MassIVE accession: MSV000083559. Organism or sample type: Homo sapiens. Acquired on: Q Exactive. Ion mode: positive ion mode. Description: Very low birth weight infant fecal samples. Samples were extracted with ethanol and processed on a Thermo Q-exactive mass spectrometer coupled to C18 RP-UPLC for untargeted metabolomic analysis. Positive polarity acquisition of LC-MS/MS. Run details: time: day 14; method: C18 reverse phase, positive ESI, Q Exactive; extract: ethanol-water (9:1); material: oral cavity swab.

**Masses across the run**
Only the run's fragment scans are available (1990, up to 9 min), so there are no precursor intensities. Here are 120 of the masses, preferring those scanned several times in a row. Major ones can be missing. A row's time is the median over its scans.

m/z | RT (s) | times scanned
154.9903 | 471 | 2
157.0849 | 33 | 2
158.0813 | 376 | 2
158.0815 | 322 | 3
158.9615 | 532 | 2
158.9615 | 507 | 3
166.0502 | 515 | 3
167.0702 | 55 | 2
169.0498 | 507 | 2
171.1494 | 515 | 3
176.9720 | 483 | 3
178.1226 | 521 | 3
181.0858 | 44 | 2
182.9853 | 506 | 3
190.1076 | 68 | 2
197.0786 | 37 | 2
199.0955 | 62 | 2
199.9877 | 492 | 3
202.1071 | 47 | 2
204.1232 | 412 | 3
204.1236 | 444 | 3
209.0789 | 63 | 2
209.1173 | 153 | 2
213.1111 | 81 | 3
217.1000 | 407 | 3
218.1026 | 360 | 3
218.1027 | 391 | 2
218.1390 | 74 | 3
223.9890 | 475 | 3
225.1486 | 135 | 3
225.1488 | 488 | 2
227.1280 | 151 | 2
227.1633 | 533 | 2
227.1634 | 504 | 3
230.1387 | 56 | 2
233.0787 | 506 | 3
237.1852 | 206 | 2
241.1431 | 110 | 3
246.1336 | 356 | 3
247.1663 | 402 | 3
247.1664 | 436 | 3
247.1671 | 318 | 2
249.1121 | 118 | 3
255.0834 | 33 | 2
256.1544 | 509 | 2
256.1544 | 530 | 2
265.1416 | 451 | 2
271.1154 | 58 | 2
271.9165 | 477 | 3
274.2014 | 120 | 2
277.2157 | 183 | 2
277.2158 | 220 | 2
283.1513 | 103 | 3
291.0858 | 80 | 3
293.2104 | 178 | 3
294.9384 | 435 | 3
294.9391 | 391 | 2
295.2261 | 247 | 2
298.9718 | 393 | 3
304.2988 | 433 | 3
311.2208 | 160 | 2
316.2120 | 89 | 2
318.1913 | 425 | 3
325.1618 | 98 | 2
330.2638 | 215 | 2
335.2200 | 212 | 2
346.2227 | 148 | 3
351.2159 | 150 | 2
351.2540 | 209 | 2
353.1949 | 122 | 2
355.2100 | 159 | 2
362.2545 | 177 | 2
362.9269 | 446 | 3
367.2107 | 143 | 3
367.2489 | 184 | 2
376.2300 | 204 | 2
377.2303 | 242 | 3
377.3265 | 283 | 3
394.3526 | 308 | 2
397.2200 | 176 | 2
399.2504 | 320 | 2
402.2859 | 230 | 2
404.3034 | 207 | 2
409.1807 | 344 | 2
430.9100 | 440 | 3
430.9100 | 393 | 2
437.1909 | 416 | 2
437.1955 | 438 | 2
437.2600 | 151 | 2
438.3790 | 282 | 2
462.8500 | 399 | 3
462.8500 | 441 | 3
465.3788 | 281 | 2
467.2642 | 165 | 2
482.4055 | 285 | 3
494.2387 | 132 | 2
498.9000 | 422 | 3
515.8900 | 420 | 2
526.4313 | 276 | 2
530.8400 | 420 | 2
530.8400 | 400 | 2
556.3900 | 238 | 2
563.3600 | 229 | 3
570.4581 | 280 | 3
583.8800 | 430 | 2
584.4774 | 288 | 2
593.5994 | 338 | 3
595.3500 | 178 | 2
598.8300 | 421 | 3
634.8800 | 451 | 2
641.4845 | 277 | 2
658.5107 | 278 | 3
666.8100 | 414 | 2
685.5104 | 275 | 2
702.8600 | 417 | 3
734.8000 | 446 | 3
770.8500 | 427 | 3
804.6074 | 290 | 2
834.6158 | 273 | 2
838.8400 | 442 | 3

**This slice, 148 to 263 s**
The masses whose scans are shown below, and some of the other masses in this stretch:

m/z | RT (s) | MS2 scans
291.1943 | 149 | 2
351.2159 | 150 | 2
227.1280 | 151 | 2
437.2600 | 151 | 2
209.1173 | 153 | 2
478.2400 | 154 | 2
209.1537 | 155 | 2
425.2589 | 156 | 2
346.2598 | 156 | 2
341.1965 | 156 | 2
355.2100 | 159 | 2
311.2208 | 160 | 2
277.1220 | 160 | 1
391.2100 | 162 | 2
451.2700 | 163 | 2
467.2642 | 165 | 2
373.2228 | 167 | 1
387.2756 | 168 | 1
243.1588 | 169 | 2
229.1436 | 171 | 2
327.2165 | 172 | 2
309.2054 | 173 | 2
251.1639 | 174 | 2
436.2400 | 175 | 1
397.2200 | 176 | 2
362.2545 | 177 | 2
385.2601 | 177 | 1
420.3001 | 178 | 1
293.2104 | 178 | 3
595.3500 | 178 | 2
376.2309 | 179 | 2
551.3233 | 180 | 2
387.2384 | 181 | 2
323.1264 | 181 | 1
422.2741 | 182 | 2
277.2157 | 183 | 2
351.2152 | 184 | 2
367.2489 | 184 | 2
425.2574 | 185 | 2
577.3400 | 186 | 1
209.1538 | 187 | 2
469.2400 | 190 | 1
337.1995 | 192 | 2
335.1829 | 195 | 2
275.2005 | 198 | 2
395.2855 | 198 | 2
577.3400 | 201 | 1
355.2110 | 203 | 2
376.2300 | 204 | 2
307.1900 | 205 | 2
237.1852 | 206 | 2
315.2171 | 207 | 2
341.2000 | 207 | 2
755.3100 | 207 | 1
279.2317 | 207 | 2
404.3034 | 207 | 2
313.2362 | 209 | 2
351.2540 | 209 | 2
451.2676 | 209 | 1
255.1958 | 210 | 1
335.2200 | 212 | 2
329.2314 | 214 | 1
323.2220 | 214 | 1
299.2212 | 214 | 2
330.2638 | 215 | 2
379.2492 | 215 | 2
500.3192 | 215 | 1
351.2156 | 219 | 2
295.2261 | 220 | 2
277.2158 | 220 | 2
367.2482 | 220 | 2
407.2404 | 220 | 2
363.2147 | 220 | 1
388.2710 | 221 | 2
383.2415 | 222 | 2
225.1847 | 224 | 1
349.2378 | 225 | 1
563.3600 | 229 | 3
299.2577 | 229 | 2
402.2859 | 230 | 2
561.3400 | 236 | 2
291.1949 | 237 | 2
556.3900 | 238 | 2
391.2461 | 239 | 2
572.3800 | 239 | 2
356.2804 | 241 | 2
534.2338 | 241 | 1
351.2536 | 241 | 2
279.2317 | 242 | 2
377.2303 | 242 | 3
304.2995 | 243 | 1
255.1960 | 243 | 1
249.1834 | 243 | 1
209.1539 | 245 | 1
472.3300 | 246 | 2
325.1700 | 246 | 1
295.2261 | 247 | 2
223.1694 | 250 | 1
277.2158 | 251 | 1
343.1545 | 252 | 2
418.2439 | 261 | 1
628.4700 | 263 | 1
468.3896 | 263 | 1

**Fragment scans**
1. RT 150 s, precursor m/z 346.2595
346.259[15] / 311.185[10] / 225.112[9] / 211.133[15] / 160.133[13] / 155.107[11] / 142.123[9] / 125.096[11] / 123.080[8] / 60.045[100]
Tentative composition C18H36NO5+. A better scan would help confirm this.
Peaks: 125.096 = C8H13O+ | 155.107 = C9H15O2+ | 160.133 = C8H18NO2+ | 346.259 = C18H36NO5+ (precursor)

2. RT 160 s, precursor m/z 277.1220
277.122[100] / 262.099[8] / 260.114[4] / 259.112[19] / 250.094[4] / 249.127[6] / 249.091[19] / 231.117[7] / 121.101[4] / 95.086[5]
The ion is C19H17O2+.
Peaks: 95.086 = C7H11+ | 231.117 = C18H15+ | 249.091 = C17H13O2+ | 249.127 = C18H17O+ | 259.112 = C19H15O+ | 262.099 = C18H14O2+• | 277.122 = C19H17O2+ (precursor)

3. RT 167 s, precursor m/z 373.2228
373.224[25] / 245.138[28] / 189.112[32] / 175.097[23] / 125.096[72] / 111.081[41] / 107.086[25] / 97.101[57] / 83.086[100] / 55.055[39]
Tentative composition C19H33O7+.
Peaks: 55.055 = C4H7+ | 83.086 = C6H11+ | 97.101 = C7H13+ | 107.086 = C8H11+ | 111.081 = C7H11O+ | 125.096 = C8H13O+ | 175.097 = C8H15O4+ | 189.112 = C9H17O4+ | 245.138 = C12H21O5+ | 373.224 = C19H33O7+ (precursor)

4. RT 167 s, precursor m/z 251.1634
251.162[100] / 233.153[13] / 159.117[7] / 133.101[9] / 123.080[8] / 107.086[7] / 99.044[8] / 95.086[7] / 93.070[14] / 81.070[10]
Tentative: 3a-hydroxy-3,5a,9-trimethyl-2H,3H,3aH,4H,5H,5aH,6H,7H,8H,9bH-naphtho[1,2-b]furan-2-one (C15H22O3, [M+H]+), C1(C)=C2C3OC(=O)C(C)C3(O)CCC2(C)CCC1, or a close isomer. Class: Prenol lipids.
Peaks: 81.070 = C6H9+ | 93.070 = C7H9+ | 95.086 = C7H11+ | 107.086 = C8H11+ | 133.101 = C10H13+ | 159.117 = C12H15+ | 233.153 = C15H21O2+ | 251.162 = C15H23O3+ (precursor)

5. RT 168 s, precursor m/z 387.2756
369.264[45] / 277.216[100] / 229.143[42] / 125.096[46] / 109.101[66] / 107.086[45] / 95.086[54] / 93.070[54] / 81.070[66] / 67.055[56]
C21H39O6+; most likely C21H38O6 as [M+H]+. No structure assigned.
Peaks: 67.055 = C5H7+ | 81.070 = C6H9+ | 93.070 = C7H9+ | 95.086 = C7H11+ | 107.086 = C8H11+ | 109.101 = C8H13+ | 125.096 = C8H13O+ | 229.143 = C12H21O4+ | 277.216 = C18H29O2+ | 369.264 = C21H37O5+

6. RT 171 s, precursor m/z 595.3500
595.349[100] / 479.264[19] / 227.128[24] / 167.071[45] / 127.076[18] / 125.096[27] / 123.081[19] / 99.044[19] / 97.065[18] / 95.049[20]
Formula candidates: C32H51O10+ 0.18. Low-mass fragments fit 127.076 C7H11O2+, 125.096 C8H13O+, 99.044 C5H7O2+, 97.065 C6H9O+, 95.049 C6H7O+.

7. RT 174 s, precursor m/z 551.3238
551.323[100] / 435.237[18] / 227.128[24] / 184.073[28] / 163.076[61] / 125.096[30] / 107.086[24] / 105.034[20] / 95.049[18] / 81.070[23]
Formula candidates: C30H47O9+ 0.22. Low-mass fragments fit 125.096 C8H13O+, 107.086 C8H11+, 95.049 C6H7O+, 81.070 C6H9+.

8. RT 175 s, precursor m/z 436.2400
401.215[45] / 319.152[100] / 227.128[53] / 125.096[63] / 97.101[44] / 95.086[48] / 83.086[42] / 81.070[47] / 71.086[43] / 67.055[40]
Low-mass fragments fit 125.096 C8H13O+, 97.101 C7H13+, 95.086 C7H11+, 83.086 C6H11+, 81.070 C6H9+, 71.086 C5H11+, 67.055 C5H7+.

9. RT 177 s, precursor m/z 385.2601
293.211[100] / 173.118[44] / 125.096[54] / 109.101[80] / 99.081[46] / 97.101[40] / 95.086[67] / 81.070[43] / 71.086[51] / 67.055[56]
A weak lead: MG 18:3;O2, C21H36O6, [M+H]+.
Peaks: 67.055 = C5H7+ | 71.086 = C5H11+ | 81.070 = C6H9+ | 95.086 = C7H11+ | 97.101 = C7H13+ | 99.081 = C6H11O+ | 109.101 = C8H13+ | 125.096 = C8H13O+ | 173.118 = C9H17O3+ | 293.211 = C18H29O3+

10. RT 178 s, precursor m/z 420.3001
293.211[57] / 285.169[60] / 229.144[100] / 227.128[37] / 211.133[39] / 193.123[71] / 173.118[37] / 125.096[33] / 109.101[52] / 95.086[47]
Low-mass fragments fit 173.118 C9H17O3+, 125.096 C8H13O+, 109.101 C8H13+, 95.086 C7H11+.

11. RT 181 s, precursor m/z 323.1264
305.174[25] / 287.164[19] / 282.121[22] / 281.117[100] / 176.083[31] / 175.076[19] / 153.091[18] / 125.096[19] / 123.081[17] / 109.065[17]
The ion is C20H19O4+.
Peaks: 109.065 = C7H9O+ | 125.096 = C8H13O+ | 153.091 = C9H13O2+ | 175.076 = C11H11O2+ | 176.083 = C11H12O2+• | 281.117 = C18H17O3+

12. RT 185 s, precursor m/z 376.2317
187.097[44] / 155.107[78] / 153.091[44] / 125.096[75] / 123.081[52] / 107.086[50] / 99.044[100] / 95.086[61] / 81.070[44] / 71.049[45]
Tentative composition C18H34NO7+. A better scan would help confirm this.
Peaks: 71.049 = C4H7O+ | 81.070 = C6H9+ | 95.086 = C7H11+ | 99.044 = C5H7O2+ | 107.086 = C8H11+ | 125.096 = C8H13O+ | 153.091 = C9H13O2+ | 155.107 = C9H15O2+ | 187.097 = C9H15O4+

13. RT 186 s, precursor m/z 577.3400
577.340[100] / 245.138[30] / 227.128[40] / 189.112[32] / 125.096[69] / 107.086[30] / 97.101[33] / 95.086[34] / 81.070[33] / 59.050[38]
Tentative composition C32H49O9+. A better scan would help confirm this.
Peaks: 59.050 = C3H7O+ | 81.070 = C6H9+ | 95.086 = C7H11+ | 97.101 = C7H13+ | 107.086 = C8H11+ | 125.096 = C8H13O+ | 189.112 = C9H17O4+ | 227.128 = C12H19O4+ | 245.138 = C12H21O5+ | 577.340 = C32H49O9+ (precursor)

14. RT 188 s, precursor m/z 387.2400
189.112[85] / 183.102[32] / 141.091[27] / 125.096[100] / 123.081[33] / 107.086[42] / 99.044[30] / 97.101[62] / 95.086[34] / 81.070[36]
Tentative composition C20H35O7+.
Peaks: 81.070 = C6H9+ | 95.086 = C7H11+ | 97.101 = C7H13+ | 99.044 = C5H7O2+ | 107.086 = C8H11+ | 125.096 = C8H13O+ | 141.091 = C8H13O2+ | 183.102 = C10H15O3+ | 189.112 = C9H17O4+

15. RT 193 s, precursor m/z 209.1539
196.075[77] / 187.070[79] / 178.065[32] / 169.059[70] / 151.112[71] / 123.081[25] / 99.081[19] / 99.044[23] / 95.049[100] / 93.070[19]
C13H21O2+; most likely C13H20O2 as [M+H]+. No structure assigned.
Peaks: 93.070 = C7H9+ | 95.049 = C6H7O+ | 99.044 = C5H7O2+ | 99.081 = C6H11O+ | 151.112 = C10H15O+

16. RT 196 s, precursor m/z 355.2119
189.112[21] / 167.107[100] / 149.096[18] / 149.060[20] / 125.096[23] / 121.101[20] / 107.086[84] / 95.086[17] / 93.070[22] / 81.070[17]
C19H31O6+; most likely C19H30O6 as [M+H]+. No structure assigned.
Peaks: 81.070 = C6H9+ | 93.070 = C7H9+ | 95.086 = C7H11+ | 107.086 = C8H11+ | 121.101 = C9H13+ | 125.096 = C8H13O+ | 149.060 = C9H9O2+ | 149.096 = C10H13O+ | 167.107 = C10H15O2+ | 189.112 = C9H17O4+

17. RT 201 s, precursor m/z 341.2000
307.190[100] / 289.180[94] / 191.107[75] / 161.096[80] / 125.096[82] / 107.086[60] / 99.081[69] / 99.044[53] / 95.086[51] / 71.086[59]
Low-mass fragments fit 125.096 C8H13O+, 107.086 C8H11+, 99.081 C6H11O+, 99.044 C5H7O2+, 95.086 C7H11+, 71.086 C5H11+.

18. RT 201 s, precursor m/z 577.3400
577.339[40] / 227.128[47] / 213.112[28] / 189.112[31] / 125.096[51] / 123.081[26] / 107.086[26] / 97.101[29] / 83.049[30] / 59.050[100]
Formula candidates: C29H53O9S+ 0.69. Under C29H53O9S+: assigned ions: 227.128 C12H19O4+, 213.112 C11H17O4+, 189.112 C9H17O4+, 125.096 C8H13O+, 107.086 C8H11+, 97.101 C7H13+, 83.049 C5H7O+, 59.050 C3H7O+.

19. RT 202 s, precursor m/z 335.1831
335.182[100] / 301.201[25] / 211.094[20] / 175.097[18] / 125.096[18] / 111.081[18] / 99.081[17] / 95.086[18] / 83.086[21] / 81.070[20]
C17H28NaO5+; most likely C17H28O5 as [M+Na]+. No structure assigned. A better scan would help confirm this.
Peaks: 81.070 = C6H9+ | 83.086 = C6H11+ | 95.086 = C7H11+ | 99.081 = C6H11O+ | 111.081 = C7H11O+ | 125.096 = C8H13O+ | 175.097 = C8H15O4+ | 211.094 = C9H16NaO4+ | 335.182 = C17H28NaO5+ (precursor)

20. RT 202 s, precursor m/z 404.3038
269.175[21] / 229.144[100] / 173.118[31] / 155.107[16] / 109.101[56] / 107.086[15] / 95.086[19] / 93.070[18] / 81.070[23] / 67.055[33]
Low-mass fragments fit 173.118 C9H17O3+, 155.107 C9H15O2+, 109.101 C8H13+, 107.086 C8H11+, 95.086 C7H11+, 93.070 C7H9+, 81.070 C6H9+, 67.055 C5H7+.

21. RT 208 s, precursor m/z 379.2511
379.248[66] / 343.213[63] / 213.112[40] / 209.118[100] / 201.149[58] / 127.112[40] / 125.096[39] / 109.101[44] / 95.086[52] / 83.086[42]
Low-mass fragments fit 127.112 C8H15O+, 125.096 C8H13O+, 109.101 C8H13+, 95.086 C7H11+, 83.086 C6H11+.

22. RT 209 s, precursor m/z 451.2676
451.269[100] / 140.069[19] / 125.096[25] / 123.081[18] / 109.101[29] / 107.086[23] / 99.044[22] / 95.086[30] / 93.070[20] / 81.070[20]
The ion is C25H39O7+.
Peaks: 81.070 = C6H9+ | 93.070 = C7H9+ | 95.086 = C7H11+ | 99.044 = C5H7O2+ | 107.086 = C8H11+ | 109.101 = C8H13+ | 125.096 = C8H13O+ | 451.269 = C25H39O7+ (precursor)

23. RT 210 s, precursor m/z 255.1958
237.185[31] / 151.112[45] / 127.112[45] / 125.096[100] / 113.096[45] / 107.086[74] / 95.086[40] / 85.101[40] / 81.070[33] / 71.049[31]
C15H27O3+; most likely C15H26O3 as [M+H]+. No structure assigned.
Peaks: 71.049 = C4H7O+ | 81.070 = C6H9+ | 85.101 = C6H13+ | 95.086 = C7H11+ | 107.086 = C8H11+ | 113.096 = C7H13O+ | 125.096 = C8H13O+ | 127.112 = C8H15O+ | 151.112 = C10H15O+ | 237.185 = C15H25O2+

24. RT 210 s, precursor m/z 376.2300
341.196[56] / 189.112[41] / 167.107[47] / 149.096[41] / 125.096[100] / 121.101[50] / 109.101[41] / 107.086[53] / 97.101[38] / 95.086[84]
Low-mass fragments fit 149.096 C10H13O+, 125.096 C8H13O+, 121.101 C9H13+, 109.101 C8H13+, 107.086 C8H11+, 97.101 C7H13+, 95.086 C7H11+.

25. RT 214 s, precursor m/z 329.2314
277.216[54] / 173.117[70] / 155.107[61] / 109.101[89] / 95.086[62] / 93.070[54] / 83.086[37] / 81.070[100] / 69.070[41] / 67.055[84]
Level 3: related to FA 18:3;O, with +H2O2 (+34.0055 Da). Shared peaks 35, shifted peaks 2. That gives C18H32O5 ([M+H]+). Probably two hydroxyls across a double bond; the site is not known. Treat the relationship as a lead only.
Peaks: 67.055 = C5H7+ | 69.070 = C5H9+ | 81.070 = C6H9+ | 83.086 = C6H11+ | 93.070 = C7H9+ | 95.086 = C7H11+ | 109.101 = C8H13+ | 155.107 = C9H15O2+

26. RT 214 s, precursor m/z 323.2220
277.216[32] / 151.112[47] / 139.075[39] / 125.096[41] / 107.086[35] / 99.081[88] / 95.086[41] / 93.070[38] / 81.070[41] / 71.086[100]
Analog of FA 18:3;O; mass difference +27.9949, +CO. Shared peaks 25, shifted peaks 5. Ion C19H31O4+, neutral C19H30O4. The formula is firmer than the structure.
Peaks: 71.086 = C5H11+ | 81.070 = C6H9+ | 93.070 = C7H9+ | 95.086 = C7H11+ | 99.081 = C6H11O+ | 107.086 = C8H11+ | 125.096 = C8H13O+ | 151.112 = C10H15O+ | 277.216 = C18H29O2+

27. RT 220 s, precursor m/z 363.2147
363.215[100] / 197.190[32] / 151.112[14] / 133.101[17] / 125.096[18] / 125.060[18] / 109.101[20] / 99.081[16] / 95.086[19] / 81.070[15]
The ion is C19H32NaO5+. This ion alone may not settle the call.
Peaks: 81.070 = C6H9+ | 95.086 = C7H11+ | 99.081 = C6H11O+ | 109.101 = C8H13+ | 125.060 = C7H9O2+ | 125.096 = C8H13O+ | 133.101 = C10H13+ | 151.112 = C10H15O+ | 197.190 = C13H25O+ | 363.215 = C19H32NaO5+ (precursor)

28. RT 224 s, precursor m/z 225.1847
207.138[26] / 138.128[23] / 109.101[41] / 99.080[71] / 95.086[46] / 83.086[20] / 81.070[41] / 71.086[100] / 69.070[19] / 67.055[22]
The ion is C14H25O2+.
Peaks: 67.055 = C5H7+ | 69.070 = C5H9+ | 71.086 = C5H11+ | 81.070 = C6H9+ | 83.086 = C6H11+ | 95.086 = C7H11+ | 99.080 = C6H11O+ | 109.101 = C8H13+

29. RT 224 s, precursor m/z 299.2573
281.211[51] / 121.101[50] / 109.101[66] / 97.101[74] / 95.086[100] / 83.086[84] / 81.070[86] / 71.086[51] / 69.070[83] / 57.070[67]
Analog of FA 18:1; mass difference +15.9949, +O. (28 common, 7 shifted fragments) That gives C18H34O3 ([M+H]+). Reads as an extra oxygen (hydroxylated or oxidized form). Treat the relationship as a lead only.
Peaks: 57.070 = C4H9+ | 69.070 = C5H9+ | 71.086 = C5H11+ | 81.070 = C6H9+ | 83.086 = C6H11+ | 95.086 = C7H11+ | 97.101 = C7H13+ | 109.101 = C8H13+ | 121.101 = C9H13+

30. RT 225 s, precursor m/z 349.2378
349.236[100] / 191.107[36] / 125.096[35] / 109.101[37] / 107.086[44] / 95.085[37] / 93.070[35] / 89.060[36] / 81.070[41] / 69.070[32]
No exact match. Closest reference: FA 18:3;O2 ([M+H-H2O]+ 293.2111), shifted by +56.0262 (+C3H4O). (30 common, 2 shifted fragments) That gives C21H33O4+. Treat the relationship as a lead only.
Peaks: 69.070 = C5H9+ | 81.070 = C6H9+ | 93.070 = C7H9+ | 95.085 = C7H11+ | 107.086 = C8H11+ | 109.101 = C8H13+ | 125.096 = C8H13O+ | 191.107 = C12H15O2+ | 349.236 = C21H33O4+ (precursor)

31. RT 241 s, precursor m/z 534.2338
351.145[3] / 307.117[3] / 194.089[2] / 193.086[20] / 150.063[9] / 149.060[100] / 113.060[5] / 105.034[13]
C27H36NO10+; most likely C27H32O10 as [M+NH4]+. No structure assigned. Likely class: Benzene and substituted derivatives.
Ranked candidates for C27H32O10 [M+NH4]+: O=C(CCCC(=O)OCCOCCOC(=O)c1ccccc1)OCCOCCOC(=O)c1ccccc1 (in silico), p=0.20 | none of these, p=0.80
Peaks: 105.034 = C7H5O+ | 113.060 = C6H9O2+ | 149.060 = C9H9O2+ | 193.086 = C11H13O3+

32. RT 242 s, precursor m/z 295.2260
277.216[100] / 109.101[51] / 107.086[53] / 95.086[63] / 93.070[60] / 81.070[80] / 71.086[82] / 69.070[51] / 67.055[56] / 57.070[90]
The ion is C18H31O3+. Likely class: Fatty Acyls.
Peaks: 57.070 = C4H9+ | 67.055 = C5H7+ | 69.070 = C5H9+ | 71.086 = C5H11+ | 81.070 = C6H9+ | 93.070 = C7H9+ | 95.086 = C7H11+ | 107.086 = C8H11+ | 109.101 = C8H13+ | 277.216 = C18H29O2+

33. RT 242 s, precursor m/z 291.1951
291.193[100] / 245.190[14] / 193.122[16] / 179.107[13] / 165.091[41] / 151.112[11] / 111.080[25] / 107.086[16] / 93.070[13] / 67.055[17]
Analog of FA 18:4; mass difference +13.9793, +O -H2. 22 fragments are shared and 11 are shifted. So [M+H]+ of C18H26O3. The scaffold is a hypothesis.
Peaks: 67.055 = C5H7+ | 93.070 = C7H9+ | 107.086 = C8H11+ | 111.080 = C7H11O+ | 151.112 = C10H15O+ | 165.091 = C10H13O2+ | 179.107 = C11H15O2+ | 193.122 = C12H17O2+ | 291.193 = C18H27O3+ (precursor)

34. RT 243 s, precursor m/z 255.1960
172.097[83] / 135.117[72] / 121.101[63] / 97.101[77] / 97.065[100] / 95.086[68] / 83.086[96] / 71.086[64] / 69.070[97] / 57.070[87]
The ion is C15H27O3+.
Peaks: 57.070 = C4H9+ | 69.070 = C5H9+ | 71.086 = C5H11+ | 83.086 = C6H11+ | 95.086 = C7H11+ | 97.065 = C6H9O+ | 97.101 = C7H13+ | 121.101 = C9H13+ | 135.117 = C10H15+

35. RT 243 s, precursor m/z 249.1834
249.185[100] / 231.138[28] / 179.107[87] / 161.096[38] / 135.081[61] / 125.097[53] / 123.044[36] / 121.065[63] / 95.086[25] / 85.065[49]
The ion is C16H25O2+.
Peaks: 85.065 = C5H9O+ | 95.086 = C7H11+ | 121.065 = C8H9O+ | 123.044 = C7H7O2+ | 125.097 = C8H13O+ | 135.081 = C9H11O+ | 161.096 = C11H13O+ | 179.107 = C11H15O2+ | 249.185 = C16H25O2+ (precursor)

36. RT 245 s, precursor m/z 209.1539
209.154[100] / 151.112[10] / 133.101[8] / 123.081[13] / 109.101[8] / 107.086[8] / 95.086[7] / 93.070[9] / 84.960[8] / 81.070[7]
The ion is C13H21O2+.
Peaks: 81.070 = C6H9+ | 93.070 = C7H9+ | 95.086 = C7H11+ | 107.086 = C8H11+ | 109.101 = C8H13+ | 133.101 = C10H13+ | 151.112 = C10H15O+ | 209.154 = C13H21O2+ (precursor)

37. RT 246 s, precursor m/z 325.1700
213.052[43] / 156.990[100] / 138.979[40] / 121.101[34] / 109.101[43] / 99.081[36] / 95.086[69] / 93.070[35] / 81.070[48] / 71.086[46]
Low-mass fragments fit 121.101 C9H13+, 109.101 C8H13+, 99.081 C6H11O+, 95.086 C7H11+, 93.070 C7H9+, 81.070 C6H9+, 71.086 C5H11+.

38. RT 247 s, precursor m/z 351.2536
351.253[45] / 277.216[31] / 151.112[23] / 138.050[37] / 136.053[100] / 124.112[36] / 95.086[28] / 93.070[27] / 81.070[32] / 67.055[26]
C21H35O4+; most likely C21H34O4 as [M+H]+. No structure assigned.
Peaks: 67.055 = C5H7+ | 81.070 = C6H9+ | 93.070 = C7H9+ | 95.086 = C7H11+ | 136.053 = C8H8O2+• | 151.112 = C10H15O+ | 277.216 = C18H29O2+ | 351.253 = C21H35O4+ (precursor)

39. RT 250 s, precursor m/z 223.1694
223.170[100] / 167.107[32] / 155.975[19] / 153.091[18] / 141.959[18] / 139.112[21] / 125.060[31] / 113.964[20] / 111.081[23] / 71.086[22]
The ion is C14H23O2+.
Peaks: 71.086 = C5H11+ | 111.081 = C7H11O+ | 125.060 = C7H9O2+ | 139.112 = C9H15O+ | 153.091 = C9H13O2+ | 167.107 = C10H15O2+ | 223.170 = C14H23O2+ (precursor)

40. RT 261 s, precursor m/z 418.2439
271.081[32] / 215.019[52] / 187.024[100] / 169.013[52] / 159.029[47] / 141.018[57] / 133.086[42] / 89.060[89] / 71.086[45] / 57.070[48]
C20H36NO8+; most likely C20H32O8 as [M+NH4]+. No structure assigned.
Peaks: 57.070 = C4H9+ | 71.086 = C5H11+ | 89.060 = C4H9O2+ | 133.086 = C6H13O3+ | 141.018 = C6H5O4+ | 159.029 = C6H7O5+ | 169.013 = C7H5O5+ | 187.024 = C7H7O6+ | 215.019 = C8H7O7+

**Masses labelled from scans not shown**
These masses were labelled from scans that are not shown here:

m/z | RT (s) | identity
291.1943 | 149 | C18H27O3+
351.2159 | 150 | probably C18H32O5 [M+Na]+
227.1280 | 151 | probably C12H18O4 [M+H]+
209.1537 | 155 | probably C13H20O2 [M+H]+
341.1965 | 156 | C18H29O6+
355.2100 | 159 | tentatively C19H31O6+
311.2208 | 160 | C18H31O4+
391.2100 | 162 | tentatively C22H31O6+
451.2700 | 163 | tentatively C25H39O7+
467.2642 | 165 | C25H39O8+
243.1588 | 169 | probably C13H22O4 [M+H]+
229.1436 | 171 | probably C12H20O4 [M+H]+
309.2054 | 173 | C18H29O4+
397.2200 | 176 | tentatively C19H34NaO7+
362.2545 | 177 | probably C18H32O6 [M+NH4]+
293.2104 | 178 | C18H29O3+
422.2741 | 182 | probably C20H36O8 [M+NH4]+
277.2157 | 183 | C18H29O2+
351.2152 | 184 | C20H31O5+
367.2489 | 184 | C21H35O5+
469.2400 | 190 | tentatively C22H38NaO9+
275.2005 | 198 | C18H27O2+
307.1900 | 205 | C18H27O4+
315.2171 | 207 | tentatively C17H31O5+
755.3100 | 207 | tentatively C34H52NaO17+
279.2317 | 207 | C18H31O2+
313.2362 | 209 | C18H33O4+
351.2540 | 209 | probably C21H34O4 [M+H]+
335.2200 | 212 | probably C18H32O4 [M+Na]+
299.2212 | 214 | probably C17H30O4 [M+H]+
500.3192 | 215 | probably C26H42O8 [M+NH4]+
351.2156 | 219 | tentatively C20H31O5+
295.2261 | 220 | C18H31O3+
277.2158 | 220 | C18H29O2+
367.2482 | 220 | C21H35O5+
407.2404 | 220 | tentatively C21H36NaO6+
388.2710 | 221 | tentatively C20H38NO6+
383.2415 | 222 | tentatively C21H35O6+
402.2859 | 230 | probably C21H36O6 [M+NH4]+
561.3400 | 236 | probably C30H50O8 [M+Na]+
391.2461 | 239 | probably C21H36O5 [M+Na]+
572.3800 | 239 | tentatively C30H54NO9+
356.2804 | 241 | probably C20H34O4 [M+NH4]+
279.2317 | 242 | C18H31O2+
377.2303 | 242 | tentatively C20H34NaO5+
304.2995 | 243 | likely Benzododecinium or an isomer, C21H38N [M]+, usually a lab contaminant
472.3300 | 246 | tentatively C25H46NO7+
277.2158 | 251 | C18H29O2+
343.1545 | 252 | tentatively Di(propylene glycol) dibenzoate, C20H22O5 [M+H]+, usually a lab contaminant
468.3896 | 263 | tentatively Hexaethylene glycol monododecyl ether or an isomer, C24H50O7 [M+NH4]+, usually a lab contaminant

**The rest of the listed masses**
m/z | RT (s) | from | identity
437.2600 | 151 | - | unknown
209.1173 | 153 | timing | probably [M+H-H2O]+ of the molecule that gives 227.1280 (C12H18O4)
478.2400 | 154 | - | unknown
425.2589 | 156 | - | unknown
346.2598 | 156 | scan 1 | tentatively C18H36NO5+
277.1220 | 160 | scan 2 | C19H17O2+
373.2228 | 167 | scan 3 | tentatively C19H33O7+
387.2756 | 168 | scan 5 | probably C21H38O6 [M+H]+
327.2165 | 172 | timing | probably [M+H-H2O]+ of the molecule that gives 362.2545 (C18H32O6)
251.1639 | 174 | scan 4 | tentatively 3a-hydroxy-3,5a,9-trimethyl-2H,3H,3aH,4H,5H,5aH,6H,7H,8H,9bH-naphtho[1,2-b]furan-2-one or an isomer, C15H22O3 [M+H]+
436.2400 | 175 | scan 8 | unknown
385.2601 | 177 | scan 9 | tentatively MG 18:3;O2, C21H36O6 [M+H]+
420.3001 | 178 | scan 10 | unknown
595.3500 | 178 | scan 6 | unknown
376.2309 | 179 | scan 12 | tentatively C18H34NO7+
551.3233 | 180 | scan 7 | unknown
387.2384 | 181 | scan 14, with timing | probably [M+H-H2O]+ of the molecule that gives 422.2741 (C20H36O8)
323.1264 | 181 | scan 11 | C20H19O4+
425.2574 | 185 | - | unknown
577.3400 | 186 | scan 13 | tentatively C32H49O9+
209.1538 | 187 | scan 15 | probably C13H20O2 [M+H]+
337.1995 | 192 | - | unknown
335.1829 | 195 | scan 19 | probably C17H28O5 [M+Na]+
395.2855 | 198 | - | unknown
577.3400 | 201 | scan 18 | unknown
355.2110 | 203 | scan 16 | probably C19H30O6 [M+H]+
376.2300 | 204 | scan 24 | unknown
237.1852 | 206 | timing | probably [M+H-H2O]+ of the molecule that gives 255.1958 (C15H26O3)
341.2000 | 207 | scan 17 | unknown
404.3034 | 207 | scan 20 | unknown
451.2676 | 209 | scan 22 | C25H39O7+
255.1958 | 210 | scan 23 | probably C15H26O3 [M+H]+
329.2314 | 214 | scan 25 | probably C18H32O5 [M+H]+
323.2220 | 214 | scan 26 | C19H31O4+
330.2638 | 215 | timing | probably [M+NH4]+ of the molecule that gives 335.2200 (C18H32O4)
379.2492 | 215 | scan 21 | unknown
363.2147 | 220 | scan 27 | probably C19H32NaO5+
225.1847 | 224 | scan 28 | C14H25O2+
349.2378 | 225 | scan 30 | C21H33O4+
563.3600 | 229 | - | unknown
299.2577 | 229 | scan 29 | probably C18H34O3 [M+H]+
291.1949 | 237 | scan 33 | probably C18H26O3 [M+H]+
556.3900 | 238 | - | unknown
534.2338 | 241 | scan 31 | probably C27H32O10 [M+NH4]+
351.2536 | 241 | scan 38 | probably C21H34O4 [M+H]+
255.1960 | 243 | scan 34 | C15H27O3+
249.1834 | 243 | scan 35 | C16H25O2+
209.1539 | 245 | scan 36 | C13H21O2+
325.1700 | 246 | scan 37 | unknown
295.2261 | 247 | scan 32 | C18H31O3+
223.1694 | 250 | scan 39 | C14H23O2+
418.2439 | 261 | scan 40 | probably C20H32O8 [M+NH4]+
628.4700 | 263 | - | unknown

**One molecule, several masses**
- At 151 s, 2 masses probably come from one molecule, C12H18O4: 227.1280 [M+H]+ and 209.1173 [M+H-H2O]+.
- At 177 s, 2 masses probably come from one molecule, C18H32O6: 362.2545 [M+NH4]+ and 327.2165 [M+H-H2O]+.
- At 182 s, 2 masses probably come from one molecule, C20H36O8: 422.2741 [M+NH4]+ and 387.2384 [M+H-H2O]+.
- At 210 s, 2 masses probably come from one molecule, C15H26O3: 255.1958 [M+H]+ and 237.1852 [M+H-H2O]+.
- At 212 s, 2 masses probably come from one molecule, C18H32O4: 335.2200 [M+Na]+ and 330.2638 [M+NH4]+.